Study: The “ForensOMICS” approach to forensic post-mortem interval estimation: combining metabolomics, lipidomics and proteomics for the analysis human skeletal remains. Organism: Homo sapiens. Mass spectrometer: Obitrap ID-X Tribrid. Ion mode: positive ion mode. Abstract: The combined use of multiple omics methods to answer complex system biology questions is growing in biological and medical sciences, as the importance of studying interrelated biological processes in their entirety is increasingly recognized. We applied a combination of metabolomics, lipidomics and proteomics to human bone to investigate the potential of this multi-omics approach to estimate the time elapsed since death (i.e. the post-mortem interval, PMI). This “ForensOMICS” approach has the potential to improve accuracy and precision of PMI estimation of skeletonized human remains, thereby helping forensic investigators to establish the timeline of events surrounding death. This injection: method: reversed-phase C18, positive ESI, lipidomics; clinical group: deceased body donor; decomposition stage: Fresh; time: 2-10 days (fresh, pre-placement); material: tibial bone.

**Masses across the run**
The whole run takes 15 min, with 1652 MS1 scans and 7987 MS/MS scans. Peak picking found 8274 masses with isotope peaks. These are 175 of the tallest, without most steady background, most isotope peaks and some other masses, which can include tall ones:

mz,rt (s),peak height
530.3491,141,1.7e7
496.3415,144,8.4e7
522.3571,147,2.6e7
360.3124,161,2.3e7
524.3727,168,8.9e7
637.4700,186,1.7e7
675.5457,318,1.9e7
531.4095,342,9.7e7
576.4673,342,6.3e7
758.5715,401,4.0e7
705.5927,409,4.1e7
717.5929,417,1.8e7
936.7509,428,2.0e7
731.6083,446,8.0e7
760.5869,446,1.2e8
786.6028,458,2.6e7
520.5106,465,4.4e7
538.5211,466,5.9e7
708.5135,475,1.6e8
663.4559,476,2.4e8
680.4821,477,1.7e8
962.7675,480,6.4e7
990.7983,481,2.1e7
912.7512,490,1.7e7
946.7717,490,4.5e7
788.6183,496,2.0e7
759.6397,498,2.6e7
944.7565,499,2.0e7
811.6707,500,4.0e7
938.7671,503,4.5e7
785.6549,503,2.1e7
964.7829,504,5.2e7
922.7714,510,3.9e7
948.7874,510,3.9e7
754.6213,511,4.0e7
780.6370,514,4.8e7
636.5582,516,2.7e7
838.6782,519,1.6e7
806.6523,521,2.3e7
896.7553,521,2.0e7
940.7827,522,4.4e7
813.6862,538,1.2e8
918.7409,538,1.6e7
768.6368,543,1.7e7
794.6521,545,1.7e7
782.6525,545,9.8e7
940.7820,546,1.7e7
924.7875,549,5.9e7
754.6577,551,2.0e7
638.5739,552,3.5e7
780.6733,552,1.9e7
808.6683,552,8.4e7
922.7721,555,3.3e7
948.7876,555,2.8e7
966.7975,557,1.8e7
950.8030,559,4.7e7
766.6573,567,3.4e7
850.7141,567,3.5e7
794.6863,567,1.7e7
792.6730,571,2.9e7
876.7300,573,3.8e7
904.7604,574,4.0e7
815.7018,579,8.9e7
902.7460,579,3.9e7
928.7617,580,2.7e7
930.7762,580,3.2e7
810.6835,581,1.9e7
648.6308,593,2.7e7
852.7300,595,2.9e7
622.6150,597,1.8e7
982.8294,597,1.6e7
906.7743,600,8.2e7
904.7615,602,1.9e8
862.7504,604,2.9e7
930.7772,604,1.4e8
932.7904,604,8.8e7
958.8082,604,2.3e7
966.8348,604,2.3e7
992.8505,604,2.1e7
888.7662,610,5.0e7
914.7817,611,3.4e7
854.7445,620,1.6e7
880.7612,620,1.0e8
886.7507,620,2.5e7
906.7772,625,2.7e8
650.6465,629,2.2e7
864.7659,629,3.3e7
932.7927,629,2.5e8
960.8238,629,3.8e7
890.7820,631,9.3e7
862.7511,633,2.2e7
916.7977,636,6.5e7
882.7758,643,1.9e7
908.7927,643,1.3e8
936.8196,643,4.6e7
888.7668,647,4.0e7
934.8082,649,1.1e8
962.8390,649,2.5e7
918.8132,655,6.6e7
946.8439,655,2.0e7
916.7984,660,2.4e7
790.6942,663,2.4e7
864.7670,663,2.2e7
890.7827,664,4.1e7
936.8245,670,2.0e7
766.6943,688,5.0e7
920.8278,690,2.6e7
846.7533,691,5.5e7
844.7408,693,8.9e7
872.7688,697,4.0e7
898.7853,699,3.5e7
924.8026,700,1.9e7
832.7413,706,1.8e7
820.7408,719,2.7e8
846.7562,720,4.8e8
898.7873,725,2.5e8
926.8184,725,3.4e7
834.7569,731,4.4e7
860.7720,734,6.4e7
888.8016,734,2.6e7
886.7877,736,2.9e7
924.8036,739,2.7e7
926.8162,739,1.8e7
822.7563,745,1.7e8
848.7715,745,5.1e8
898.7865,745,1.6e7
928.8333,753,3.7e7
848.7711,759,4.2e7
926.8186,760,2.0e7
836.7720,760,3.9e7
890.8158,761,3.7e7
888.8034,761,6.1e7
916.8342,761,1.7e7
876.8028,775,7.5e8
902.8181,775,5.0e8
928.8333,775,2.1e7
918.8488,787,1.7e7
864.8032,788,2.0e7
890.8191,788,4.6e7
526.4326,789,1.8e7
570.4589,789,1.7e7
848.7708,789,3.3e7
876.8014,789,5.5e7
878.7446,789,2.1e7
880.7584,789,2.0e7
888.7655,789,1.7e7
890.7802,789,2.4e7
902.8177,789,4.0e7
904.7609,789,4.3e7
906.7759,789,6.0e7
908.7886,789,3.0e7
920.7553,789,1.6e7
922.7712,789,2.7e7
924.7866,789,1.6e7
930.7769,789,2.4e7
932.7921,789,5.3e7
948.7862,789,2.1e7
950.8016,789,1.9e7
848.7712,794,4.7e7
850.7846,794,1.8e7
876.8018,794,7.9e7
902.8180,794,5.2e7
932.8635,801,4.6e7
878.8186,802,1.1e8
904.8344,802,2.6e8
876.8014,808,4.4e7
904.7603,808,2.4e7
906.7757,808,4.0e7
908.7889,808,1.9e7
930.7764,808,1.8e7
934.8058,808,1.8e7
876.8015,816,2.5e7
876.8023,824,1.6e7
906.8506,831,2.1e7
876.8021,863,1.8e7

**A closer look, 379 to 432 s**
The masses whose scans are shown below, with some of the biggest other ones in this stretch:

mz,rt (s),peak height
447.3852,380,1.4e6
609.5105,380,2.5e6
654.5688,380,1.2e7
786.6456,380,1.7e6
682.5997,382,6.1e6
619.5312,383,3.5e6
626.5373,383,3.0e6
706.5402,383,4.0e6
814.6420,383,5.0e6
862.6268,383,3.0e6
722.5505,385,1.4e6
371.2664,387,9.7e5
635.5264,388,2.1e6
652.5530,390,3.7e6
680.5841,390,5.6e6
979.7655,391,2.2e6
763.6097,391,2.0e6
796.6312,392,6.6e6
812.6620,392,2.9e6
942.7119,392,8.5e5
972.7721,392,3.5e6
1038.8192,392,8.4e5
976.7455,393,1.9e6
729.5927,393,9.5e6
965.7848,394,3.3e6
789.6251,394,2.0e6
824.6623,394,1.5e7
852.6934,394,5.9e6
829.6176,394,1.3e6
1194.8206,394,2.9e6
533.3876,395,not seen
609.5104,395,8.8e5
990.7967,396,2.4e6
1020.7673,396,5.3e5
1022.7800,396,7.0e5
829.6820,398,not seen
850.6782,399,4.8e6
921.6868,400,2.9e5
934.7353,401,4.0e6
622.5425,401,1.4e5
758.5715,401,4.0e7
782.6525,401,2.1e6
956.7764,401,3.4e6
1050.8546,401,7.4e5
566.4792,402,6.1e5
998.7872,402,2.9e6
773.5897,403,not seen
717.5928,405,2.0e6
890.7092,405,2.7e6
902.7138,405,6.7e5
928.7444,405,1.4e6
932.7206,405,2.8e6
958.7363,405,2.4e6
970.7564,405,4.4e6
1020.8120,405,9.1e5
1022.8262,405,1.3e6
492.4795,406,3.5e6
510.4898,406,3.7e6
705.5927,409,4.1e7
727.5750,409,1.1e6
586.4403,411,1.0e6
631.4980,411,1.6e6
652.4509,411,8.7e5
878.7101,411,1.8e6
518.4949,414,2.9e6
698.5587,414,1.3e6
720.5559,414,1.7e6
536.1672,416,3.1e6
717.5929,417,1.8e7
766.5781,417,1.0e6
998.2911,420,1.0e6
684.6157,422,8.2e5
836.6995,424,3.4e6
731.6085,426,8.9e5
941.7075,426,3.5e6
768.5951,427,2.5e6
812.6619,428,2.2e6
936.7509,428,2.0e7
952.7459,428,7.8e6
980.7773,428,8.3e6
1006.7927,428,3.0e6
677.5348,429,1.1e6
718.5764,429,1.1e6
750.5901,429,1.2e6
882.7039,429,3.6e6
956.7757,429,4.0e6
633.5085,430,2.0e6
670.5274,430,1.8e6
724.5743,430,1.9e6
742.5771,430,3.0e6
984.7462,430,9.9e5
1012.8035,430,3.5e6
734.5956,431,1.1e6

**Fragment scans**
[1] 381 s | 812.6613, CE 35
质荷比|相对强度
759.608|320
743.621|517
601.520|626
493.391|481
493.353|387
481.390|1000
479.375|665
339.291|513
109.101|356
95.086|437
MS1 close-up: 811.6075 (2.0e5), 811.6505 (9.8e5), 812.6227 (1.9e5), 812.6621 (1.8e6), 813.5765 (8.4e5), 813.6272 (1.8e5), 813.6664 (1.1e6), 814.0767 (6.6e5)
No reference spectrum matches. No formula scored well. Fragments with one fitting formula: 109.101 C8H13+, 95.086 C7H11+.

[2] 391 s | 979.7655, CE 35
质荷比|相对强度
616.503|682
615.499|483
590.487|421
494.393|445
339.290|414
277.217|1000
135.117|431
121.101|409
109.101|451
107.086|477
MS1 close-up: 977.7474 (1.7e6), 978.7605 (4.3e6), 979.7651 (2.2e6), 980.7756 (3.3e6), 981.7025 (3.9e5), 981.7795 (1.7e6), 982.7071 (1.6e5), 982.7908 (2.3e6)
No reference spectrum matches. No formula scored well. Fragments with one fitting formula: 109.101 C8H13+, 107.086 C8H11+.

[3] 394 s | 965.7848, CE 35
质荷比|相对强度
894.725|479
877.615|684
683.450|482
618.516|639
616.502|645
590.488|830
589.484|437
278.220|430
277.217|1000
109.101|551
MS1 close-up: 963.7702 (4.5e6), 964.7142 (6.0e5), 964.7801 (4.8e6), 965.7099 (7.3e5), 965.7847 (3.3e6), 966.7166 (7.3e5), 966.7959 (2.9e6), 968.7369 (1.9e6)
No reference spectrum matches. No formula scored well. Fragments with one fitting formula: 109.101 C8H13+.

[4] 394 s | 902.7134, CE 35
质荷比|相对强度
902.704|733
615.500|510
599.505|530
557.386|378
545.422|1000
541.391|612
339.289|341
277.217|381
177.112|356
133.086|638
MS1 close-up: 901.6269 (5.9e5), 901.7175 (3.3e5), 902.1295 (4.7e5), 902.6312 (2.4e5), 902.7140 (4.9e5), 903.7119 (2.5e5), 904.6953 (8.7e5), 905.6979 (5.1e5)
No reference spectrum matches. No formula scored well. Fragments with one fitting formula: 133.086 C6H13O3+. Often a marker: 133.086 (polyethylene glycol unit); isomers are possible. The spectrum may be mixed.

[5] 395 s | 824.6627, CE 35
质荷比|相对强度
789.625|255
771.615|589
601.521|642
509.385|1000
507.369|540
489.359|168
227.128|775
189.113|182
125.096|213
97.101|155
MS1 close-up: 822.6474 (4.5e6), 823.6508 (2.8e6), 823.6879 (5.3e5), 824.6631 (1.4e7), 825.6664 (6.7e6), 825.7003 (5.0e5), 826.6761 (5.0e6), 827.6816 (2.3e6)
Best ion formula, uncertain: C48H90NO9+.
Fragment ions:
  97.101 C7H13+
  125.096 C8H13O+
  189.113 C9H17O4+
  227.128 C12H19O4+
  507.369 C30H51O6+
  509.385 C30H53O6+
  601.521 C39H69O4+
  771.615 C48H83O7+ (2 H2O + NH3 lost)
  789.625 C48H85O8+ (H2O + NH3 lost)

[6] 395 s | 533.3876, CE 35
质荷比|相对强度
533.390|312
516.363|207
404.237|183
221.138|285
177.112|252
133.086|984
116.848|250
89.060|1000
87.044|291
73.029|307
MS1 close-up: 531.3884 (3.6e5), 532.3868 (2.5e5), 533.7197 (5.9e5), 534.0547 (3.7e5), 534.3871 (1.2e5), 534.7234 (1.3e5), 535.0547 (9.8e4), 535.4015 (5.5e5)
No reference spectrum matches. Ranked ion formulas (unconfirmed): C29H57O6S+ 0.15. Fragments with one fitting formula: 133.086 C6H13O3+, 89.060 C4H9O2+, 87.044 C4H7O2+, 73.029 C3H5O2+. Often a marker: 133.086 (polyethylene glycol unit), 89.060 (polyethylene glycol unit); isomers are possible.

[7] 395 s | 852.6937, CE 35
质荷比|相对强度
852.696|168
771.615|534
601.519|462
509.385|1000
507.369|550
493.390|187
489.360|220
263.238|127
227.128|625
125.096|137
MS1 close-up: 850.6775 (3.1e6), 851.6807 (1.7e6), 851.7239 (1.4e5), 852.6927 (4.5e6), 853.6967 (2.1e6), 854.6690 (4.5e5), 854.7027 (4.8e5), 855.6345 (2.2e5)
Best ion formula, uncertain: C50H94NO9+.
Fragment ions:
  125.096 C8H13O+
  227.128 C12H19O4+
  263.238 C18H31O+
  493.390 C30H53O5+
  507.369 C30H51O6+
  509.385 C30H53O6+
  601.519 C39H69O4+
  771.615 C48H83O7+
  852.696 C50H94NO9+ (precursor)

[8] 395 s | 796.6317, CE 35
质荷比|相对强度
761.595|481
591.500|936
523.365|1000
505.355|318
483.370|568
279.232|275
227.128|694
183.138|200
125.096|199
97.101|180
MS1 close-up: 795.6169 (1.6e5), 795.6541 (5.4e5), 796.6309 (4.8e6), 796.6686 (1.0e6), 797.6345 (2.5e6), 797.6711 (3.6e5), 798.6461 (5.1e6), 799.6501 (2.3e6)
Best ion formula, uncertain: C46H86NO9+.
Fragment ions:
  97.101 C7H13+
  125.096 C8H13O+
  183.138 C11H19O2+
  227.128 C12H19O4+
  279.232 C18H31O2+
  483.370 C28H51O6+
  523.365 C30H51O7+
  591.500 C37H67O5+
  761.595 C46H81O8+ (H2O + NH3 lost)

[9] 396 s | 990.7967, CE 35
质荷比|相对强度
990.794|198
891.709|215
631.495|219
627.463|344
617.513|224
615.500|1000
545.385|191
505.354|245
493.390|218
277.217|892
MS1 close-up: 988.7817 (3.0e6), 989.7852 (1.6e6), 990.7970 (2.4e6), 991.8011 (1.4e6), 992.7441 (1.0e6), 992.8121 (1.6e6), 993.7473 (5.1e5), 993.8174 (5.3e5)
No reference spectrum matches. No formula scored well.

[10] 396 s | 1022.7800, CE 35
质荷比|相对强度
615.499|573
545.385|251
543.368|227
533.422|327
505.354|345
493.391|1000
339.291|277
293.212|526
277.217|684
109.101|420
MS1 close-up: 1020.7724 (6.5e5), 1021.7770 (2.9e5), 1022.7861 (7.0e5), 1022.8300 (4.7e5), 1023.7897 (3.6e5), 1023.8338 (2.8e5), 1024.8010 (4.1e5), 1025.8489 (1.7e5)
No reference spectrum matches. No formula scored well. Fragments with one fitting formula: 109.101 C8H13+.

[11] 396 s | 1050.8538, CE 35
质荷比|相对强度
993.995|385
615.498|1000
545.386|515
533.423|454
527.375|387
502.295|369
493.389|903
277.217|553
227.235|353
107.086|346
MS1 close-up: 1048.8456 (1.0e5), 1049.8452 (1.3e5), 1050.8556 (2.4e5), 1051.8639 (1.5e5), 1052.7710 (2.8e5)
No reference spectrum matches. No formula scored well. Fragments with one fitting formula: 107.086 C8H11+.

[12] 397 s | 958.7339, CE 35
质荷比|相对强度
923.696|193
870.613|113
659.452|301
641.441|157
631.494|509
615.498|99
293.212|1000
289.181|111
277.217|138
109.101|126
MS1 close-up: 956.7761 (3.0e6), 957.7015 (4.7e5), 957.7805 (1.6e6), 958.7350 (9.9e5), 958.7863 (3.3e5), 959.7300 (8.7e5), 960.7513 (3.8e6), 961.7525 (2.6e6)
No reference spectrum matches. No formula scored well. Precursor loses H2O + NH3 to 923.696. Fragments with one fitting formula: 109.101 C8H13+.

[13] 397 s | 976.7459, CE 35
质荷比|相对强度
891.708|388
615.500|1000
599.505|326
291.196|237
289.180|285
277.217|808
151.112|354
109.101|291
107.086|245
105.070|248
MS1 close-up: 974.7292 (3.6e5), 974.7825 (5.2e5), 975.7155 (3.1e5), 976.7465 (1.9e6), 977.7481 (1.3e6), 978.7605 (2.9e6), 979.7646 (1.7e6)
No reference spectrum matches. No formula scored well. Fragments with one fitting formula: 151.112 C10H15O+, 109.101 C8H13+, 107.086 C8H11+, 105.070 C8H9+.

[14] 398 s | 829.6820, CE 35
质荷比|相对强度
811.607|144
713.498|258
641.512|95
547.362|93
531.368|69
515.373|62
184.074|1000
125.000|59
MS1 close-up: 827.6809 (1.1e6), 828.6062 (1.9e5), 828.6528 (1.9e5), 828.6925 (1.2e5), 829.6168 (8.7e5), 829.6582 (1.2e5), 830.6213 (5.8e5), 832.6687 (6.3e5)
Best ion formula, uncertain: C47H94N2O7P+. This scan alone may not settle the call.
Fragment ions:
  125.000 C2H6O4P+
  184.074 C5H15NO4P+

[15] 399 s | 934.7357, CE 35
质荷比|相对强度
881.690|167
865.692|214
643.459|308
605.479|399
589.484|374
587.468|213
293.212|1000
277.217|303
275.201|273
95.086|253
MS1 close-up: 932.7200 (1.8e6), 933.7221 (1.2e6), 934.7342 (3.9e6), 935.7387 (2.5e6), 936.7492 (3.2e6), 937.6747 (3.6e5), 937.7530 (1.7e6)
Best ion formula, uncertain: C55H100NO10+.
Fragment ions:
  95.086 C7H11+
  275.201 C18H27O2+
  277.217 C18H29O2+
  293.212 C18H29O3+
  587.468 C37H63O5+
  589.484 C37H65O5+
  605.479 C37H65O6+
  881.690 C55H93O8+ (2 H2O + NH3 lost)

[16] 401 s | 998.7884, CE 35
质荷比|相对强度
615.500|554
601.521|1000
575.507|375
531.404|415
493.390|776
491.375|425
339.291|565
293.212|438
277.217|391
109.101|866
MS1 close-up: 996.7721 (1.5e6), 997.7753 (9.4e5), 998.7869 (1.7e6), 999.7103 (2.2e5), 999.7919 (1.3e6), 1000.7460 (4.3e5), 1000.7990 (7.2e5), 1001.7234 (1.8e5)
Best ion formula, uncertain: C57H108NO12+.
Fragment ions:
  109.101 C8H13+
  277.217 C18H29O2+
  293.212 C18H29O3+
  339.291 C21H39O3+
  491.375 C30H51O5+
  493.390 C30H53O5+
  601.521 C39H69O4+

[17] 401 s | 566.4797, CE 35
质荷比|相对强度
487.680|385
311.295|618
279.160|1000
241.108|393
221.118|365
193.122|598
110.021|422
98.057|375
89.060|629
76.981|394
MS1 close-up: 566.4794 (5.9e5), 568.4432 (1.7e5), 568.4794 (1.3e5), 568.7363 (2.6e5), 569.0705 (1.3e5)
Best ion formula, uncertain: C34H64NO5+. This scan alone may not settle the call.
Fragment ions:
  193.122 C12H17O2+
  221.118 C13H17O3+
  241.108 C12H17O5+
  279.160 C16H23O4+
  311.295 C20H39O2+

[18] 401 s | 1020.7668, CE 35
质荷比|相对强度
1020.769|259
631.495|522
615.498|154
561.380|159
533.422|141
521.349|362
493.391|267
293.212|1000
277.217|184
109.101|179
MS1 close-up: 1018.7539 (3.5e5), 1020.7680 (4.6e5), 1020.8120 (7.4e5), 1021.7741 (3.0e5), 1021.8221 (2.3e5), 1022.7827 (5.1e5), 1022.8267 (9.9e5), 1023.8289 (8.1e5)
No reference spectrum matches. No formula scored well. Fragments with one fitting formula: 109.101 C8H13+. The spectrum may be mixed.

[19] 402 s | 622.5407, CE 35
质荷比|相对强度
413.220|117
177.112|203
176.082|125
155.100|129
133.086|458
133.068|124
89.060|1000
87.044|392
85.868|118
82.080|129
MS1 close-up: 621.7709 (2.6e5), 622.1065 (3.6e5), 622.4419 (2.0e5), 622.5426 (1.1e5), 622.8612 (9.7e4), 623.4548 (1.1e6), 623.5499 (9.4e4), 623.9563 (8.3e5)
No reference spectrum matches. No formula scored well. Fragments with one fitting formula: 133.086 C6H13O3+, 89.060 C4H9O2+, 87.044 C4H7O2+. Often a marker: 133.086 (polyethylene glycol unit), 89.060 (polyethylene glycol unit); isomers are possible. The spectrum may be mixed.

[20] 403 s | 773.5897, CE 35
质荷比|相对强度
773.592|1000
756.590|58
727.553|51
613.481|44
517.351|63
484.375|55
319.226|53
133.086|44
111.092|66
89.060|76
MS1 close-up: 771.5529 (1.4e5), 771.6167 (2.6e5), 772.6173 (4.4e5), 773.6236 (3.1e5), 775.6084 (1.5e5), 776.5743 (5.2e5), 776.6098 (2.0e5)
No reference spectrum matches. No formula scored well. Fragments with one fitting formula: 133.086 C6H13O3+, 111.092 C6H11N2+, 89.060 C4H9O2+. Often a marker: 133.086 (polyethylene glycol unit), 89.060 (polyethylene glycol unit); isomers are possible.

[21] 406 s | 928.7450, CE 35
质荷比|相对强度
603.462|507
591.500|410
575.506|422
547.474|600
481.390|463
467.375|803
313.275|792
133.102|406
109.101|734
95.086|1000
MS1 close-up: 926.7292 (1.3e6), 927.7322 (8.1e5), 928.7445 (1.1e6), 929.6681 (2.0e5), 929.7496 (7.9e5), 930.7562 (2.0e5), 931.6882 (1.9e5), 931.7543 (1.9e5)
Best ion formula, uncertain: C60H98NO6+. This scan alone may not settle the call.
Fragment ions:
  95.086 C7H11+
  109.101 C8H13+
  133.102 C10H13+
  313.275 C19H37O3+
  467.375 C28H51O5+
  481.390 C29H53O5+
  547.474 C35H63O4+
  575.506 C37H67O4+
  591.500 C37H67O5+
  603.462 C37H63O6+

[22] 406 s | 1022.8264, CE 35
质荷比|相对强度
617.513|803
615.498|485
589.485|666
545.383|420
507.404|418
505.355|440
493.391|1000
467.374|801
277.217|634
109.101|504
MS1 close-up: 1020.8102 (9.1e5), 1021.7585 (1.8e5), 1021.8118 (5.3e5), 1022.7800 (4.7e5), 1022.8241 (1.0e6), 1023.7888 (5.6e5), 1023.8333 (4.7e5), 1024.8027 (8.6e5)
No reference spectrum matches. No formula scored well. Fragments with one fitting formula: 109.101 C8H13+.

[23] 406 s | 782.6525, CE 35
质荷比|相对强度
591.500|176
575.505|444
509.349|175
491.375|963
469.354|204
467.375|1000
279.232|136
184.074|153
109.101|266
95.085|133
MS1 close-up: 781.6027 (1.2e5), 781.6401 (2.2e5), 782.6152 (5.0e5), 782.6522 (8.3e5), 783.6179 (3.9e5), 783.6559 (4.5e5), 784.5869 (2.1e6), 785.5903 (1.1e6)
Best ion formula, uncertain: C46H88NO8+.
Fragment ions:
  95.085 C7H11+
  109.101 C8H13+
  279.232 C18H31O2+
  467.375 C28H51O5+
  469.354 C27H49O6+
  575.505 C37H67O4+
  591.500 C37H67O5+ (C9H21NO3 lost)

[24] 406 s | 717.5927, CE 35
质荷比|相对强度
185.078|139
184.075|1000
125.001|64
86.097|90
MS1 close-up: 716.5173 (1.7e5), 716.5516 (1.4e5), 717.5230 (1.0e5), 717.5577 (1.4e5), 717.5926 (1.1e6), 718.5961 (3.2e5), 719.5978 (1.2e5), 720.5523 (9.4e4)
A weak lead: SM 35:1;O2, C40H82N2O6P, [M]+.
Fragment ions:
  86.097 C5H12N+
  125.001 C2H6O4P+
  184.075 C12H10NO+

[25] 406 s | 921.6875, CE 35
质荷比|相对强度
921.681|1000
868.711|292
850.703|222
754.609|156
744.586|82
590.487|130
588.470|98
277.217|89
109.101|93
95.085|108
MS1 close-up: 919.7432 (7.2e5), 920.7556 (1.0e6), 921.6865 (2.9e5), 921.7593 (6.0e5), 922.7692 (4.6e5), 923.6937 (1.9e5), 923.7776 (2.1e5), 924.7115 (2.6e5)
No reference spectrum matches. No formula scored well. Fragments with one fitting formula: 109.101 C8H13+, 95.085 C7H11+. The spectrum may be mixed.

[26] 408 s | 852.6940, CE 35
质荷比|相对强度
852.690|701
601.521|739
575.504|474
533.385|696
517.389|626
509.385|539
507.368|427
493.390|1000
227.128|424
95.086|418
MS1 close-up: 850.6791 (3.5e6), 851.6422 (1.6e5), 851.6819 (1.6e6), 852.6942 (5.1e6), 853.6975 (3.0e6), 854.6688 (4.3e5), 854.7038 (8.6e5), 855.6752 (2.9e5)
Best ion formula, uncertain: C50H94NO9+.
Fragment ions:
  95.086 C7H11+
  227.128 C12H19O4+
  493.390 C30H53O5+
  507.368 C30H51O6+
  509.385 C30H53O6+
  575.504 C37H67O4+
  601.521 C39H69O4+
  852.690 C50H94NO9+ (precursor)

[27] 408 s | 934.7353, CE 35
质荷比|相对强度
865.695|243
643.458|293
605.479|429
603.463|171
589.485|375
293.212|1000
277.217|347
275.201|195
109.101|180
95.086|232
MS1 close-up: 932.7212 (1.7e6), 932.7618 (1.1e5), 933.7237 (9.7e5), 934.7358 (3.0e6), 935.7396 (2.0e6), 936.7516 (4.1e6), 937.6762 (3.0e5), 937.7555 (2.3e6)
Best ion formula, uncertain: C55H100NO10+.
Fragment ions:
  95.086 C7H11+
  109.101 C8H13+
  275.201 C18H27O2+
  277.217 C18H29O2+
  293.212 C18H29O3+
  589.485 C37H65O5+
  603.463 C37H63O6+
  605.479 C37H65O6+

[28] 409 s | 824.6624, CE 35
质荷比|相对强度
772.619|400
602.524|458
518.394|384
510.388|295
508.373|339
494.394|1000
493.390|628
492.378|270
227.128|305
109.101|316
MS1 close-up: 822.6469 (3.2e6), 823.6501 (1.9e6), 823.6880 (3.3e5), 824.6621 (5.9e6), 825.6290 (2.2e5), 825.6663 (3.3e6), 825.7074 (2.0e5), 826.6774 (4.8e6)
Best ion formula, uncertain: C48H90NO9+. This scan alone may not settle the call.

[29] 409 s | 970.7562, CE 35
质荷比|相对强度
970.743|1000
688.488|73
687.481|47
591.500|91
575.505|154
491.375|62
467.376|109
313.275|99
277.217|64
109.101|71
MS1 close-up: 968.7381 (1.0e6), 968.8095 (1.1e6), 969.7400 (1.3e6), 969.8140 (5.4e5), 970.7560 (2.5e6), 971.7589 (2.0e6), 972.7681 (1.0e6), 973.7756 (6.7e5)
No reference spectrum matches. No formula scored well. Fragments with one fitting formula: 109.101 C8H13+.

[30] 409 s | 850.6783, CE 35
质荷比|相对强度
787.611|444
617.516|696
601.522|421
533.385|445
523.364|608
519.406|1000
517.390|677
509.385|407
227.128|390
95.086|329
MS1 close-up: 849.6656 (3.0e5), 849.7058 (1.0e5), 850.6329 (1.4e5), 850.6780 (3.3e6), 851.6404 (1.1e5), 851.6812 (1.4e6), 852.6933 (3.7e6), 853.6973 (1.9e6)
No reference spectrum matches. No formula scored well. Fragments with one fitting formula: 95.086 C7H11+.

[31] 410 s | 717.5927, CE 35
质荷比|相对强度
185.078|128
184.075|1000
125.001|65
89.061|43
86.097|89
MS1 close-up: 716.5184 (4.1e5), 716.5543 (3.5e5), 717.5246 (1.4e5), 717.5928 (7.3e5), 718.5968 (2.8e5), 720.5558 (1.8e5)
A weak lead: SM 35:1;O2, C40H82N2O6P, [M]+.
Fragment ions:
  86.097 C5H12N+
  184.075 C12H10NO+

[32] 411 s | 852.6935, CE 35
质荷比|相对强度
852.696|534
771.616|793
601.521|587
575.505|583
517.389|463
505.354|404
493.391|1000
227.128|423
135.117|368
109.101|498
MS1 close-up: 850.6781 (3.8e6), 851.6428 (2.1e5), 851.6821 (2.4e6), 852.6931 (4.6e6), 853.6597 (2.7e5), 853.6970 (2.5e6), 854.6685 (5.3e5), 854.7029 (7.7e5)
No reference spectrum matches. No formula scored well. Fragments with one fitting formula: 109.101 C8H13+.

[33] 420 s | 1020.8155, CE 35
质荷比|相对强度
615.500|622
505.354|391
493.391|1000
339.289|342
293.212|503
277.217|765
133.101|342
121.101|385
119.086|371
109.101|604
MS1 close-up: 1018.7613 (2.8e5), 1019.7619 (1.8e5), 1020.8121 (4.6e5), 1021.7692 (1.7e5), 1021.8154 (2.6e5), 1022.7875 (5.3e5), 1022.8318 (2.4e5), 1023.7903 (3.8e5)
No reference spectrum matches. No formula scored well. Fragments with one fitting formula: 133.101 C10H13+, 119.086 C9H11+, 109.101 C8H13+.

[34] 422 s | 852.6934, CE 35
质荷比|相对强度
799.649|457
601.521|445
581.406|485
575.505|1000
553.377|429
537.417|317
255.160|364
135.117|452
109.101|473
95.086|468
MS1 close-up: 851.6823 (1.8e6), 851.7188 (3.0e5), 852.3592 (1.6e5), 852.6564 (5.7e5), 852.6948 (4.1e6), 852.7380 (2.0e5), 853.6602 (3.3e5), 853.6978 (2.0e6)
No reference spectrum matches. No formula scored well. Fragments with one fitting formula: 109.101 C8H13+, 95.086 C7H11+.

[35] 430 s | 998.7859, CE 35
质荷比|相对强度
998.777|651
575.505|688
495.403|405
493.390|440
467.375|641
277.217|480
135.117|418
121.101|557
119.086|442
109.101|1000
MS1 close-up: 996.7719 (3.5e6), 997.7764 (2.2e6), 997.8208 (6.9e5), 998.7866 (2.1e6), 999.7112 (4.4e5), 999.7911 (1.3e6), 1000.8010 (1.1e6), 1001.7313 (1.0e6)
Likely siloxane background ion. This scan alone may not settle the call.

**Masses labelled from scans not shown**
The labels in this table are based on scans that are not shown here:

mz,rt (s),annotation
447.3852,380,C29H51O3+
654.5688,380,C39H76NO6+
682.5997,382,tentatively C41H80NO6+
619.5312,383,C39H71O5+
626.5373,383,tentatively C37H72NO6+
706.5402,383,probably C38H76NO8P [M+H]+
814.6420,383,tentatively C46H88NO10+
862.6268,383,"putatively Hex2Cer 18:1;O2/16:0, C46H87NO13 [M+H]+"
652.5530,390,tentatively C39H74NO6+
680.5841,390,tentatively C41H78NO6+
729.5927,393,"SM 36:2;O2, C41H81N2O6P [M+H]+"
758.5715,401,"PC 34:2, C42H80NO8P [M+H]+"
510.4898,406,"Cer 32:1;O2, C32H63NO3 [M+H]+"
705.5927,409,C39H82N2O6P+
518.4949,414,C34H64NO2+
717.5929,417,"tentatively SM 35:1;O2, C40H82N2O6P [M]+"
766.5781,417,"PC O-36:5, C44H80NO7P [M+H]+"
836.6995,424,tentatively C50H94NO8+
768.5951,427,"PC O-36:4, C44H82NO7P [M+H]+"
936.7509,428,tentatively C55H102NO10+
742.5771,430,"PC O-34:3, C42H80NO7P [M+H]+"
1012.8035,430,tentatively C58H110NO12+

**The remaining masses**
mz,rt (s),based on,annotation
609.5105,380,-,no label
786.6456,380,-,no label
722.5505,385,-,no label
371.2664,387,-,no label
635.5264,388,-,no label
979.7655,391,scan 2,no label
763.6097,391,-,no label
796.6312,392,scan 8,tentatively C46H86NO9+
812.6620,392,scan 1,no label
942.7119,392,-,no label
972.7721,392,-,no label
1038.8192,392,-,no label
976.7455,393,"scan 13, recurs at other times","no label (perhaps background, or a peak's tail)"
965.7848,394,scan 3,no label
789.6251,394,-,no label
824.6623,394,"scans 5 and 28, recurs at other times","tentatively C48H90NO9+ (perhaps background, or a peak's tail)"
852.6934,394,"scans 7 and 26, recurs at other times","tentatively C50H94NO9+ (perhaps background, or a peak's tail)"
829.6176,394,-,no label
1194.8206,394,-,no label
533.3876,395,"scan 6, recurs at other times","no label (perhaps background, or a peak's tail)"
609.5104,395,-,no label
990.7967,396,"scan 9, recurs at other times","no label (perhaps background, or a peak's tail)"
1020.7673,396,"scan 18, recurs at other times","no label (perhaps background, or a peak's tail)"
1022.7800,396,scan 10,no label
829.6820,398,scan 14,"tentatively C47H94N2O7P+ (not in the survey scan, so doubtful)"
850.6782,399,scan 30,no label
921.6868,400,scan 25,no label
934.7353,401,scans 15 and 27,tentatively C55H100NO10+
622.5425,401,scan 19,no label
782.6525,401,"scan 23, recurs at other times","tentatively C46H88NO8+ (perhaps background, or a peak's tail)"
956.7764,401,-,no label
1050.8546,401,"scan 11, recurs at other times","no label (perhaps background, or a peak's tail)"
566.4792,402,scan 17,tentatively C34H64NO5+
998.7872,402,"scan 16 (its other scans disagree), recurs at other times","tentatively C57H108NO12+ (perhaps background, or a peak's tail)"
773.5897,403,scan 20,no label
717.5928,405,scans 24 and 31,"tentatively SM 35:1;O2, C40H82N2O6P [M]+"
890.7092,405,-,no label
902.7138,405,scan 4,no label
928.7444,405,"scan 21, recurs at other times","tentatively C60H98NO6+ (perhaps background, or a peak's tail)"
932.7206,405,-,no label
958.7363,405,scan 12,no label
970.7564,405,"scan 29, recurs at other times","no label (perhaps background, or a peak's tail)"
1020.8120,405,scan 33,no label
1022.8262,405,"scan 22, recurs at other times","no label (perhaps background, or a peak's tail)"
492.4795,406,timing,probably [M+H-H2O]+ of the molecule that gives 510.4898 (Cer 32:1;O2)
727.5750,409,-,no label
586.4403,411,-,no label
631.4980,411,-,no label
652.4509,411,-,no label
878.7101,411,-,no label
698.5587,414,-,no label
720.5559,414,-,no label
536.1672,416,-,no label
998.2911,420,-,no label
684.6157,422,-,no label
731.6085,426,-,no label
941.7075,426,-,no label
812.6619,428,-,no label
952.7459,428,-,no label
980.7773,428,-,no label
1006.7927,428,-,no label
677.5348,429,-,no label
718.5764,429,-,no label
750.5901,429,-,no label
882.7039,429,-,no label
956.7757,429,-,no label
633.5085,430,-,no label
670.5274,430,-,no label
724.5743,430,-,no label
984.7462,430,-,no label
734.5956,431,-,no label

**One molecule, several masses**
- At 406 s, 2 masses probably come from one molecule, Cer 32:1;O2 (C32H63NO3): 510.4898 [M+H]+ and 492.4795 [M+H-H2O]+.